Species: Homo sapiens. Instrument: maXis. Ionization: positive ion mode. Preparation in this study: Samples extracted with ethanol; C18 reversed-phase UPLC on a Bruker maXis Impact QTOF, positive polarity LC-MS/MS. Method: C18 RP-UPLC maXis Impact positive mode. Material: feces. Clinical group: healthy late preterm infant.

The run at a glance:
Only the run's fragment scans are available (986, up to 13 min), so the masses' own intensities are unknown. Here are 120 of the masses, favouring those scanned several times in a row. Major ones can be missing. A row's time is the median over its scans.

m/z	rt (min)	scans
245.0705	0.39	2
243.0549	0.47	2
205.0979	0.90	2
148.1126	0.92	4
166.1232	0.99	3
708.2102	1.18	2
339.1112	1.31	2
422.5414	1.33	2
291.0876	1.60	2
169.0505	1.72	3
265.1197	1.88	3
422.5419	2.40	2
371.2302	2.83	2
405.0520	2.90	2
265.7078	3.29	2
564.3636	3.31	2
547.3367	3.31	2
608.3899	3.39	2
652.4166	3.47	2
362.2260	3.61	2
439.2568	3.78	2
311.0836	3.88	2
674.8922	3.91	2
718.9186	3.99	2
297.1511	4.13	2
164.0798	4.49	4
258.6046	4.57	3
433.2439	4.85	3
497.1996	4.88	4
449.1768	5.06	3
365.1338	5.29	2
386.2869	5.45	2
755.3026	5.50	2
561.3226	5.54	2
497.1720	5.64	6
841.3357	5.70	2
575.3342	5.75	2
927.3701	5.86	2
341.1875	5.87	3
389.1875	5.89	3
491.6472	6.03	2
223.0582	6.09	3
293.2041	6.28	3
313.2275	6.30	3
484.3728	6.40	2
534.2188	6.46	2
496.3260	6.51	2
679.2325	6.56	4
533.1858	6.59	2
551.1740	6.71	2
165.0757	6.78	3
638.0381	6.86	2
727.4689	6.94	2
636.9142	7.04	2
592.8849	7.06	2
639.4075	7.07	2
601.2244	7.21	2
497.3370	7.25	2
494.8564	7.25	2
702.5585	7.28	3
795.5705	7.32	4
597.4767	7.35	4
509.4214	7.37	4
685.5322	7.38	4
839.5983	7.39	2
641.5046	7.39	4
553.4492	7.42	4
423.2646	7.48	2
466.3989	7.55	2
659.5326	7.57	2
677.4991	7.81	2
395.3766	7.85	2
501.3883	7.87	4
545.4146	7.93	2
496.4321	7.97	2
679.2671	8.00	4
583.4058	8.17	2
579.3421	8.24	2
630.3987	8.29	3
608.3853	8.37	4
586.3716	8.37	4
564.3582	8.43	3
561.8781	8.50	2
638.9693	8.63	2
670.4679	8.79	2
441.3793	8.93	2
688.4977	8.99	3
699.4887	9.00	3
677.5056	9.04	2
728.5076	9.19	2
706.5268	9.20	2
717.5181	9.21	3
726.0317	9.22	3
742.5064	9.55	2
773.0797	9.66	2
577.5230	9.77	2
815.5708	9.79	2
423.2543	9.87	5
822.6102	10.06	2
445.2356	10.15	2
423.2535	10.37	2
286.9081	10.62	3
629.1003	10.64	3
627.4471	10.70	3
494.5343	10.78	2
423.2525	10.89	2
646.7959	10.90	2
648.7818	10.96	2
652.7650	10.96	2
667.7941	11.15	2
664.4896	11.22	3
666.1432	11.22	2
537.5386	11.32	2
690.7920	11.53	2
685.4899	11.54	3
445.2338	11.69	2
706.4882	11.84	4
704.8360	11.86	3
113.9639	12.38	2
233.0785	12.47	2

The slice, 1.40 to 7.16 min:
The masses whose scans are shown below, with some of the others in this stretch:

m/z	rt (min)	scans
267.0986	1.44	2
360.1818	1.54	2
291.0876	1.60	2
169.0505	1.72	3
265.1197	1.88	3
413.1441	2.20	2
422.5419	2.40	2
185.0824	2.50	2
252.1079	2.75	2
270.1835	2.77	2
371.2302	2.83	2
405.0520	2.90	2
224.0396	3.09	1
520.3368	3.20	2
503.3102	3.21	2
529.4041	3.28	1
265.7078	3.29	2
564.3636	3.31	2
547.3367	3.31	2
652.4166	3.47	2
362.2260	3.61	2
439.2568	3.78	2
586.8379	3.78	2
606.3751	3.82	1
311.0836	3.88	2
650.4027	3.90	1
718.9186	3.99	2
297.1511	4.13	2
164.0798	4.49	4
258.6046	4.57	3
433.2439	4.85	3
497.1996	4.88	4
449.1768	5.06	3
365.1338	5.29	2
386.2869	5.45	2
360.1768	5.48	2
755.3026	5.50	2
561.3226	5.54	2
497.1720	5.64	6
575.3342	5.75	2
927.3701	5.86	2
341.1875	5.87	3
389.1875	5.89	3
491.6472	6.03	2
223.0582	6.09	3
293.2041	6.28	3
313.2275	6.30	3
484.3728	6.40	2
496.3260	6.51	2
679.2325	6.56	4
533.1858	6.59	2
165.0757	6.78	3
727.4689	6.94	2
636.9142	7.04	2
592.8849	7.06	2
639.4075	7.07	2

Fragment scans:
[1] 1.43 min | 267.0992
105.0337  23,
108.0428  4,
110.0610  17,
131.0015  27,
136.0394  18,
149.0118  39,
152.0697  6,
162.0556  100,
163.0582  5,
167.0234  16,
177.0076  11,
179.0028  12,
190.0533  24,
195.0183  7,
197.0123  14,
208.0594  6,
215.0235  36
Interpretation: Likely calcium adduct ion: CaC8H21NO6+. (p = 0.53)

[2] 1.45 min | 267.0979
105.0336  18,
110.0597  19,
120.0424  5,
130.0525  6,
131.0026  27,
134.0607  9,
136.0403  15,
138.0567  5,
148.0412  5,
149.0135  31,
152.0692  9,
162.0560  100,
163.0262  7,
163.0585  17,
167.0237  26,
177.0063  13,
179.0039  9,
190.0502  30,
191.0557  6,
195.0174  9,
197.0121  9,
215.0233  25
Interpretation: Likely calcium adduct ion: CaC8H21NO6+. (p = 0.53)

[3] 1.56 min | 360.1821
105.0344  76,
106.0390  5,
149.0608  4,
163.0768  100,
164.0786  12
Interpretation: [M+NH4]+ of C20H22O5; best candidate, uncertain: Di(propylene glycol) dibenzoate, CC(COCC(C)OC(=O)c1ccccc1)OC(=O)c1ccccc1. (p = 0.63). Likely class: Benzene and substituted derivatives.
Candidates for C20H22O5 [M+NH4]+, with the chance of each: 63% Di(propylene glycol) dibenzoate, CC(COCC(C)OC(=O)c1ccccc1)OC(=O)c1ccccc1; 14% 2-(2-benzoyloxypropoxy)propyl benzoate, CC(COC(=O)c1ccccc1)OCC(C)OC(=O)c1ccccc1; 6% 2-(1-benzoyloxypropan-2-yloxy)propyl benzoate, CC(COC(=O)c1ccccc1)OC(C)COC(=O)c1ccccc1; 4% 3-(3-benzoyloxypropoxy)propyl benzoate, O=C(OCCCOCCCOC(=O)c1ccccc1)c1ccccc1; 13% none of these
Peak assignments: 105.0344 C7H5O+; 149.0608 C9H9O2+; 163.0768 C10H11O2+ (C10H15NO3 lost)

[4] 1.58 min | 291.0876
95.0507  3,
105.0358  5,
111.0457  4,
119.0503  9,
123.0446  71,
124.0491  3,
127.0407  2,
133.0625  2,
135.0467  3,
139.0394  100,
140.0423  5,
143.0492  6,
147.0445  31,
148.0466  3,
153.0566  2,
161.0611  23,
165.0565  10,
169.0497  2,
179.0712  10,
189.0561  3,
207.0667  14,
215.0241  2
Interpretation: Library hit: epicatechin; C15H14O6; [M+H]+; Oc1cc(O)c2c(c1)OC(c1ccc(O)c(O)c1)C(O)C2. The spectrum does not separate it from 3`,4,4`,5,7-Pentahydroxyflavan (Oc1cc(O)c2c(c1)OC(c1ccc(O)c(O)c1)CC2O).
Peak assignments: 111.0457 C6H7O2+ (C9H8O4 lost); 119.0503 C8H7O+ (C7H8O5 lost); 123.0446 C7H7O2+ (C8H8O4 lost); 127.0407 C6H7O3+ (C9H8O3 lost); 139.0394 C7H7O3+ (C8H8O3 lost); 143.0492 C10H7O+ (C5H8O5 lost); 147.0445 C9H7O2+ (C6H8O4 lost); 153.0566 C8H9O3+ (C7H6O3 lost); 161.0611 C10H9O2+ (C5H6O4 lost); 165.0565 C9H9O3+ (C6H6O3 lost); 179.0712 C10H11O3+ (C5H4O3 lost); 189.0561 C11H9O3+ (C4H6O3 lost); 207.0667 C11H11O4+ (C4H4O2 lost)

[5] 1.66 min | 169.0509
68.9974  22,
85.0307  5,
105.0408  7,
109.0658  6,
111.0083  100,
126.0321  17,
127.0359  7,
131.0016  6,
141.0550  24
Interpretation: [M+H]+ of C8H8O4; best candidate, uncertain: 2,6-Dimethoxyquinone, COC1=CC(=O)C=C(OC)C1=O. (p = 0.59). Likely class: Organooxygen compounds.
Candidates for C8H8O4 [M+H]+, with the chance of each: 59% 2,6-Dimethoxyquinone, COC1=CC(=O)C=C(OC)C1=O; 14% 2,5-Dimethoxy-1,4-benzoquinone, COC1=CC(=O)C(OC)=CC1=O; 5% 4,5-dimethoxycyclohexa-3,5-diene-1,2-dione, COC1=CC(=O)C(=O)C=C1OC; 4% 3,5-dimethoxycyclohexa-3,5-diene-1,2-dione, COC1=CC(=O)C(=O)C(OC)=C1; 18% none of these
Peak assignments: 68.9974 C3HO2+ (C5H8O2 lost); 85.0307 C4H5O2+ (C4H4O2 lost); 111.0083 C5H3O3+ (C3H6O lost); 141.0550 C7H9O3+ (CO lost)

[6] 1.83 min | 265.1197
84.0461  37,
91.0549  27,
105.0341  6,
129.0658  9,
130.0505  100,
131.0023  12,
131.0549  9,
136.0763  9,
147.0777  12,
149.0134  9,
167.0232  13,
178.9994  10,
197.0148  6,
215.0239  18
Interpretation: C13H16N2O4, [M+H]+: Phenylacetylglutamine or an isomer (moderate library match). NC(=O)CCC(NC(=O)Cc1ccccc1)C(=O)O. Class: Organic acids and derivatives > Carboxylic acids and derivatives.
Peak assignments: 84.0461 C4H6NO+ (C9H11NO3 lost); 91.0549 C7H7+ (C6H10N2O4 lost); 129.0658 C5H9N2O2+ (C8H8O2 lost); 130.0505 C5H8NO3+ (C8H9NO lost); 136.0763 C8H10NO+ (C5H7NO3 lost); 147.0777 C5H11N2O3+ (C8H6O lost)

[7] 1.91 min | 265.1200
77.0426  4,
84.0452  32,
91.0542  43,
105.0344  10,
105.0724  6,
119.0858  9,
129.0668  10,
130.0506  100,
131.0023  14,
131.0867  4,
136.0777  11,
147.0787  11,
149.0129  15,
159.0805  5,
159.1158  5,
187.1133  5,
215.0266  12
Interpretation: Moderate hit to Phenylacetylglutamine, NC(=O)CCC(NC(=O)Cc1ccccc1)C(=O)O; C13H16N2O4 as [M+H]+. The formula is firmer than the structure. Class: Organic acids and derivatives / Carboxylic acids and derivatives.
Peak assignments: 84.0452 C4H6NO+ (C9H11NO3 lost); 91.0542 C7H7+ (C6H10N2O4 lost); 129.0668 C5H9N2O2+ (C8H8O2 lost); 130.0506 C5H8NO3+ (C8H9NO lost); 136.0777 C8H10NO+ (C5H7NO3 lost); 147.0787 C5H11N2O3+ (C8H6O lost)

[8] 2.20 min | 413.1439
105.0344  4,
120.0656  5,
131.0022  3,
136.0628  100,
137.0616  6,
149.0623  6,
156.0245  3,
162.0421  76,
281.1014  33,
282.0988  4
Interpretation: [M+H]+ of N6-Threonylcarbamoyladenosine (C15H20N6O8); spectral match. CC(O)C(NC(=O)Nc1ncnc2c1ncn2C1OC(CO)C(O)C1O)C(=O)O No standard was run, so an isomer is possible. (Nucleosides, nucleotides, and analogues > Purine nucleosides).
Peak assignments: 120.0656 C4H10NO3+ (*NC(C(=O)O)C(C)O); 137.0616 C8H9O2+; 281.1014 C10H13N6O4+ (*n1cnc2c(NC(=O)NC(C(=O)O)C(C)O)ncnc21)

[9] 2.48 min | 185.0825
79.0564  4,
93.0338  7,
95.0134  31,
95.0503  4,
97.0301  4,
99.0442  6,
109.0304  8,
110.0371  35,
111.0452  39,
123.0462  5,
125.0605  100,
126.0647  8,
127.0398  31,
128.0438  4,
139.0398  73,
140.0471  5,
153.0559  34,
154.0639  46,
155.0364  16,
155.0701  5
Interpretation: Ion formula C9H13O4+; adduct and structure open. May be an in-source fragment. (p = 1.00).
Peak assignments: 79.0564 C6H7+ (C3H6O4 lost); 93.0338 C6H5O+ (C3H8O3 lost); 95.0134 C5H3O2+ (C4H10O2 lost); 95.0503 C6H7O+ (C3H6O3 lost); 97.0301 C5H5O2+ (C4H8O2 lost); 99.0442 C5H7O2+ (C4H6O2 lost); 109.0304 C6H5O2+ (C3H8O2 lost); 111.0452 C6H7O2+ (C3H6O2 lost); 123.0462 C7H7O2+ (C2H6O2 lost); 125.0605 C7H9O2+ (C2H4O2 lost); 127.0398 C6H7O3+ (C3H6O lost); 139.0398 C7H7O3+ (C2H6O lost); 153.0559 C8H9O3+ (CH4O lost); 155.0364 C7H7O4+ (C2H6 lost)

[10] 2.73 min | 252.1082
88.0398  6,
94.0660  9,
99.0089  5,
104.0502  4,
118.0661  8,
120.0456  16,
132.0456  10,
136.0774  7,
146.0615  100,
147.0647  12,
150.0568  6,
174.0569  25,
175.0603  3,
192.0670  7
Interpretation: Low-mass fragments fit 88.0398 C3H6NO2+. Candidate ion formulas, none certain: C13H18NO2S+, score 0.11. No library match.

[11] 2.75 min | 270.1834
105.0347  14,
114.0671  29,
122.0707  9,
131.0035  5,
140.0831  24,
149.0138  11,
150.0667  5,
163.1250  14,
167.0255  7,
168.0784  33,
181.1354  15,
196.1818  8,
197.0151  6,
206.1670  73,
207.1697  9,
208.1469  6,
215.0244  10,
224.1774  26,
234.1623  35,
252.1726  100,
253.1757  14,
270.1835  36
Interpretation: C13H24N3O3+; most likely C13H23N3O3 as [M+H]+. No structure assigned. (p = 0.94).
Peak assignments: 105.0347 C7H5O+; 114.0671 C4H8N3O+ (C9H16O2 lost); 122.0707 C6H8N3+ (C7H16O3 lost); 140.0831 C6H10N3O+ (C7H14O2 lost); 163.1250 C10H15N2+ (C3H9NO3 lost); 168.0784 C7H10N3O2+ (C6H14O lost); 181.1354 C10H17N2O+ (C3H7NO2 lost); 196.1818 C11H22N3+ (C2H2O3 lost); 206.1670 C12H20N3+ (CH2O2 + H2O lost); 224.1774 C12H22N3O+ (CH2O2 lost); 234.1623 C13H20N3O+ (2 H2O lost); 252.1726 C13H22N3O2+ (H2O lost); 270.1835 C13H24N3O3+ precursor

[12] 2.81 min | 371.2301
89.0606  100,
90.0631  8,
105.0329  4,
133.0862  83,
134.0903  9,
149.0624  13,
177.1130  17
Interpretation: C16H34O9, seen as [M+H]+; assigned to Octaethylene glycol, OCCOCCOCCOCCOCCOCCOCCOCCO. (p = 0.90). Likely class: Organooxygen compounds.
Candidates for C16H34O9 [M+H]+, with the chance of each: 90% Octaethylene glycol, OCCOCCOCCOCCOCCOCCOCCOCCO; 10% none of these
Peak assignments: 89.0606 C4H9O2+ (*CCOCCO); 133.0862 C6H13O3+ (*CCOCCOCCO); 149.0624 C9H9O2+; 177.1130 C8H17O4+ (*CCOCCOCCOCCO)

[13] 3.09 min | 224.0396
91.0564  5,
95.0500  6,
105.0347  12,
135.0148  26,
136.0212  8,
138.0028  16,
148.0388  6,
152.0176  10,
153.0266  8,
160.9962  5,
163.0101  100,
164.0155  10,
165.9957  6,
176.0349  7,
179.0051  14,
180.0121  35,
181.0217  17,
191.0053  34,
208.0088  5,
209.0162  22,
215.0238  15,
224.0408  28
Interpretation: C10H10NO3S+; most likely C10H9NO3S as [M+H]+. No structure assigned. (p = 0.93).
Peak assignments: 91.0564 C7H7+ (C3H3NO3S lost); 95.0500 C6H7O+ (C4H3NO2S lost); 105.0347 C7H5O+ (C3H5NO2S lost); 136.0212 C7H6NS+ (C3H4O3 lost); 138.0028 C6H4NOS+ (C4H6O2 lost); 148.0388 C8H6NO2+ (C2H4OS lost); 152.0176 C7H6NOS+ (C3H4O2 lost); 165.9957 C7H4NO2S+ (C3H6O lost); 176.0349 C9H6NO3+ (CH4S lost); 180.0121 C8H6NO2S+ (C2H4O lost); 208.0088 C9H6NO3S+ (CH4 lost); 224.0408 C10H10NO3S+ precursor

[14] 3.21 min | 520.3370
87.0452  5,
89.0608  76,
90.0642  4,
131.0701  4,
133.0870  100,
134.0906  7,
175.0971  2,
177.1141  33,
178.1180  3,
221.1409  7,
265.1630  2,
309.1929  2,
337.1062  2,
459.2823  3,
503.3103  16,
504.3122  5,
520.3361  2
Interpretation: Level 2: undecaethylene glycol | C22H46O12 | [M+NH4]+ | C(O)COCCOCCOCCOCCOCCOCCOCCOCCOCCOCCO.
Peak assignments: 87.0452 C4H7O2+; 89.0608 C4H9O2+ (*CCOCCO); 131.0701 C6H11O3+; 133.0870 C6H13O3+ (*CCOCCOCCO); 175.0971 C8H15O4+; 177.1141 C8H17O4+ (*CCOCCOCCOCCO); 221.1409 C10H21O5+ (*CCOCCOCCOCCOCCO); 503.3103 C22H47O12+ (NH3 lost); 520.3361 C22H50NO12+ precursor

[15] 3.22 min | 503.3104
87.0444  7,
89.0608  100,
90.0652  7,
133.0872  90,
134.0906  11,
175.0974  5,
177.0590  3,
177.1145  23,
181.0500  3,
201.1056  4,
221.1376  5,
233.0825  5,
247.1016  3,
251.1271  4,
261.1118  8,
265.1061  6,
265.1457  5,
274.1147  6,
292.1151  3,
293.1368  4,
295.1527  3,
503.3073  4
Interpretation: Appears at about the same time as scan 14, and together they fit one molecule, C22H46O12, as [M+NH4]+ there and [M+H]+ here. Formula C22H46O12, ion [M+H]+. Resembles undecaethylene glycol (OCCOCCOCCOCCOCCOCCOCCOCCOCCOCCOCCO) but not peak for peak; possibly an isomer. Belongs to Organooxygen compounds.
Peak assignments: 87.0444 C4H7O2+; 89.0608 C4H9O2+; 133.0872 C6H13O3+; 175.0974 C8H15O4+; 177.1145 C8H17O4+; 221.1376 C10H21O5+; 503.3073 C22H47O12+ precursor

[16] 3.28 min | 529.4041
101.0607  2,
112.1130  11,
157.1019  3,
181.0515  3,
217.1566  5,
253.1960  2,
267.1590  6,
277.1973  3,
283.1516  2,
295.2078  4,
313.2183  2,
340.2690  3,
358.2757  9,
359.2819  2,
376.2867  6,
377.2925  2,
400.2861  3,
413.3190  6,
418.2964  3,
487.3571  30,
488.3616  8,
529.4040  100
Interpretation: Likely Rocuronium, C=CC[N+]1(C2CC3C4CCC5CC(O)C(N6CCOCC6)CC5(C)C4CCC3(C)C2OC(C)=O)CCCC1 (C32H53N2O4, [M]+). (p = 0.86). Likely class: Steroids and steroid derivatives.
Candidates for C32H53N2O4 [M]+, with the chance of each: 86% Rocuronium, C=CC[N+]1(C2CC3C4CCC5CC(O)C(N6CCOCC6)CC5(C)C4CCC3(C)C2OC(C)=O)CCCC1; 14% none of these
Peak assignments: 101.0607 C5H9O2+; 112.1130 C7H14N+; 157.1019 C12H13+; 181.0515 C9H9O4+; 217.1566 C10H21N2O3+; 253.1960 C19H25+; 267.1590 C15H23O4+; 277.1973 C21H25+; 283.1516 C22H19+; 295.2078 C21H27O+; 313.2183 C21H29O2+; 340.2690 C23H34NO+ (C9H19NO3 lost); 358.2757 C23H36NO2+ (C9H17NO2 lost); 376.2867 C23H38NO3+ (C9H15NO lost); 400.2861 C25H38NO3+ (C7H15NO lost); 418.2964 C25H40NO4+ (C7H13N lost); 487.3571 C29H47N2O4+ (C3H6 lost); 529.4040 C32H53N2O4+ precursor

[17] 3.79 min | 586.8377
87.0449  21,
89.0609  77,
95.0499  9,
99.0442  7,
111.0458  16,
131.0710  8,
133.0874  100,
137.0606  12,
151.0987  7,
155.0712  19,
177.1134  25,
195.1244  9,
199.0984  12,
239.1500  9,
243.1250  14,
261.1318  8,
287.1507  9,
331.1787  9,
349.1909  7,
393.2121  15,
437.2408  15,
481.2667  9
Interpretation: Low-mass fragments fit 89.0609 C4H9O2+, 87.0449 C4H7O2+. No formula scored well. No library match.

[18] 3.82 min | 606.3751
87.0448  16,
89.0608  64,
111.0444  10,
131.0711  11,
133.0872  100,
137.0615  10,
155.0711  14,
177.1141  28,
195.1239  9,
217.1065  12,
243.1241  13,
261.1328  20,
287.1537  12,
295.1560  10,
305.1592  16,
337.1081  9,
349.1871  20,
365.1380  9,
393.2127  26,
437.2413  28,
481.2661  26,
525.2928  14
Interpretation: Low-mass fragments fit 89.0608 C4H9O2+, 87.0448 C4H7O2+. No formula scored well. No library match.

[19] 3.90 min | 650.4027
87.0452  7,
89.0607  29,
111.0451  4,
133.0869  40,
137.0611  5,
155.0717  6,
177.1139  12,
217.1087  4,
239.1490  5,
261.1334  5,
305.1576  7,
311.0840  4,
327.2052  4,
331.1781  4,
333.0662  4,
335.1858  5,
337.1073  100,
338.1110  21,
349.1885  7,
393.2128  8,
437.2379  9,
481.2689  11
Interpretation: Low-mass fragments fit 89.0607 C4H9O2+, 87.0452 C4H7O2+. No formula scored well. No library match.

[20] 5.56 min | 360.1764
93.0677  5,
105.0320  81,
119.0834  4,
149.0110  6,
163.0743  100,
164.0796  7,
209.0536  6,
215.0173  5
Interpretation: Candidate ion formulas, none certain: C13H27N3NaO7+, score 0.08. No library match.

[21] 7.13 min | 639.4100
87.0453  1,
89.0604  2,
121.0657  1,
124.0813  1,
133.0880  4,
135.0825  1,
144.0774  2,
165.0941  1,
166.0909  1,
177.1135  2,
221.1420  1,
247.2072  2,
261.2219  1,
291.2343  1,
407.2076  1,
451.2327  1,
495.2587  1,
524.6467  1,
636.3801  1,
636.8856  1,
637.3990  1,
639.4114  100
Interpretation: [M+Na]+ of C33H60O10; best candidate, uncertain: Nonoxynol-9, CCCCCCCCCc1ccc(OCCOCCOCCOCCOCCOCCOCCOCCOCCO)cc1. (p = 0.62). Likely class: Phenol ethers.
Candidates for C33H60O10 [M+Na]+, with the chance of each: 62% Nonoxynol-9, CCCCCCCCCc1ccc(OCCOCCOCCOCCOCCOCCOCCOCCOCCO)cc1; 5% CCC(C)CC(C)(CC)c1ccc(OCCOCCOCCOCCOCCOCCOCCOCCOCCO)cc1; 33% none of these
Peak assignments: 87.0453 C4H7O2+; 89.0604 C4H9O2+; 121.0657 C8H9O+; 133.0880 C6H13O3+; 135.0825 C9H11O+; 177.1135 C8H17O4+; 221.1420 C10H21O5+; 407.2076 C20H32NaO7+; 451.2327 C22H36NaO8+ (C11H24O2 lost); 495.2587 C24H40NaO9+ (C9H20O lost); 639.4114 C33H60NaO10+ precursor

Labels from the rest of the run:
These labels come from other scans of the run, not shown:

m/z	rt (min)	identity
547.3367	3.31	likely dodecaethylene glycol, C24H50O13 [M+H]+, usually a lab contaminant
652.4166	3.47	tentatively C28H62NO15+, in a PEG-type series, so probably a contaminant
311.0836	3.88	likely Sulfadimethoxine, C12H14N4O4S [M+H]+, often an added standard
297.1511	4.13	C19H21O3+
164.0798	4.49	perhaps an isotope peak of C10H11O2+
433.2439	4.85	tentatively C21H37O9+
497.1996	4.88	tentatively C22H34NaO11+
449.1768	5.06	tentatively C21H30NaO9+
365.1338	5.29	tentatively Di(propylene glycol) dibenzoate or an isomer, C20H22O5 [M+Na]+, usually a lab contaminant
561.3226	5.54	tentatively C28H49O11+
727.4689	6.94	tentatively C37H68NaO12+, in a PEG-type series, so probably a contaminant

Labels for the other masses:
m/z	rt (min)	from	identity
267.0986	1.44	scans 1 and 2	probably a calcium adduct ion
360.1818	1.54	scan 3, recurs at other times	tentatively Di(propylene glycol) dibenzoate, C20H22O5 [M+NH4]+, usually a lab contaminant (perhaps background, or a peak's tail)
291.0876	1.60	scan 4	putatively epicatechin or an isomer, C15H14O6 [M+H]+
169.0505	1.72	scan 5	tentatively 2,6-Dimethoxyquinone, C8H8O4 [M+H]+
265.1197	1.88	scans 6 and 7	tentatively Phenylacetylglutamine or an isomer, C13H16N2O4 [M+H]+
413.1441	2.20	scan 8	putatively N6-Threonylcarbamoyladenosine, C15H20N6O8 [M+H]+
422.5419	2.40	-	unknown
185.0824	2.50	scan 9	C9H13O4+
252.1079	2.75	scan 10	unknown
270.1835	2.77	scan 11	probably C13H23N3O3 [M+H]+
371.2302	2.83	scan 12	Octaethylene glycol, C16H34O9 [M+H]+, usually a lab contaminant
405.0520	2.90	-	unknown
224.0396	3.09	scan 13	probably C10H9NO3S [M+H]+
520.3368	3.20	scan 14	putatively undecaethylene glycol, C22H46O12 [M+NH4]+, usually a lab contaminant
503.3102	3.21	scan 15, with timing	probably [M+H]+ of the molecule that gives 520.3368 (putatively undecaethylene glycol), usually a lab contaminant
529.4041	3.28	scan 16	likely Rocuronium, C32H53N2O4 [M]+
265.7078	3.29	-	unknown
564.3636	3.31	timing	probably [M+NH4]+ of the molecule that gives 547.3367 (likely dodecaethylene glycol), usually a lab contaminant
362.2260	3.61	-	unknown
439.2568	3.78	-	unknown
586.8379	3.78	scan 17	unknown
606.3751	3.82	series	probably an ethoxylated polymer, one of a series 44.026 Da apart in neutral mass
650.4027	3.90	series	probably an ethoxylated polymer, one of a series 44.026 Da apart in neutral mass
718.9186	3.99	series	probably an ethoxylated polymer, one of a series 44.026 Da apart in neutral mass
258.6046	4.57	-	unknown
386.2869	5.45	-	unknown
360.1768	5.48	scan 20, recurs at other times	unknown (perhaps background, or a peak's tail)
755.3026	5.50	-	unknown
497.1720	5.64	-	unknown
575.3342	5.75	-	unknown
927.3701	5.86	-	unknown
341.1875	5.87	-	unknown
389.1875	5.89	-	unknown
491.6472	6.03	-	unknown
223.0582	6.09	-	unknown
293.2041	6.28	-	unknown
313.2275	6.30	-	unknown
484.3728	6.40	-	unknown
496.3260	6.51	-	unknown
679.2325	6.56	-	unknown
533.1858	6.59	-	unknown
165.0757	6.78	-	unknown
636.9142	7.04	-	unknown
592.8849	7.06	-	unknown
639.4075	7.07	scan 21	tentatively Nonoxynol-9, C33H60O10 [M+Na]+, usually a lab contaminant

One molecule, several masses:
- At 3.20 min, 2 masses probably come from one molecule, putatively undecaethylene glycol (C22H46O12), usually a lab contaminant: 520.3368 [M+NH4]+ and 503.3102 [M+H]+.
- At 3.31 min, 2 masses probably come from one molecule, likely dodecaethylene glycol (C24H50O13), usually a lab contaminant: 547.3367 [M+H]+ and 564.3636 [M+NH4]+.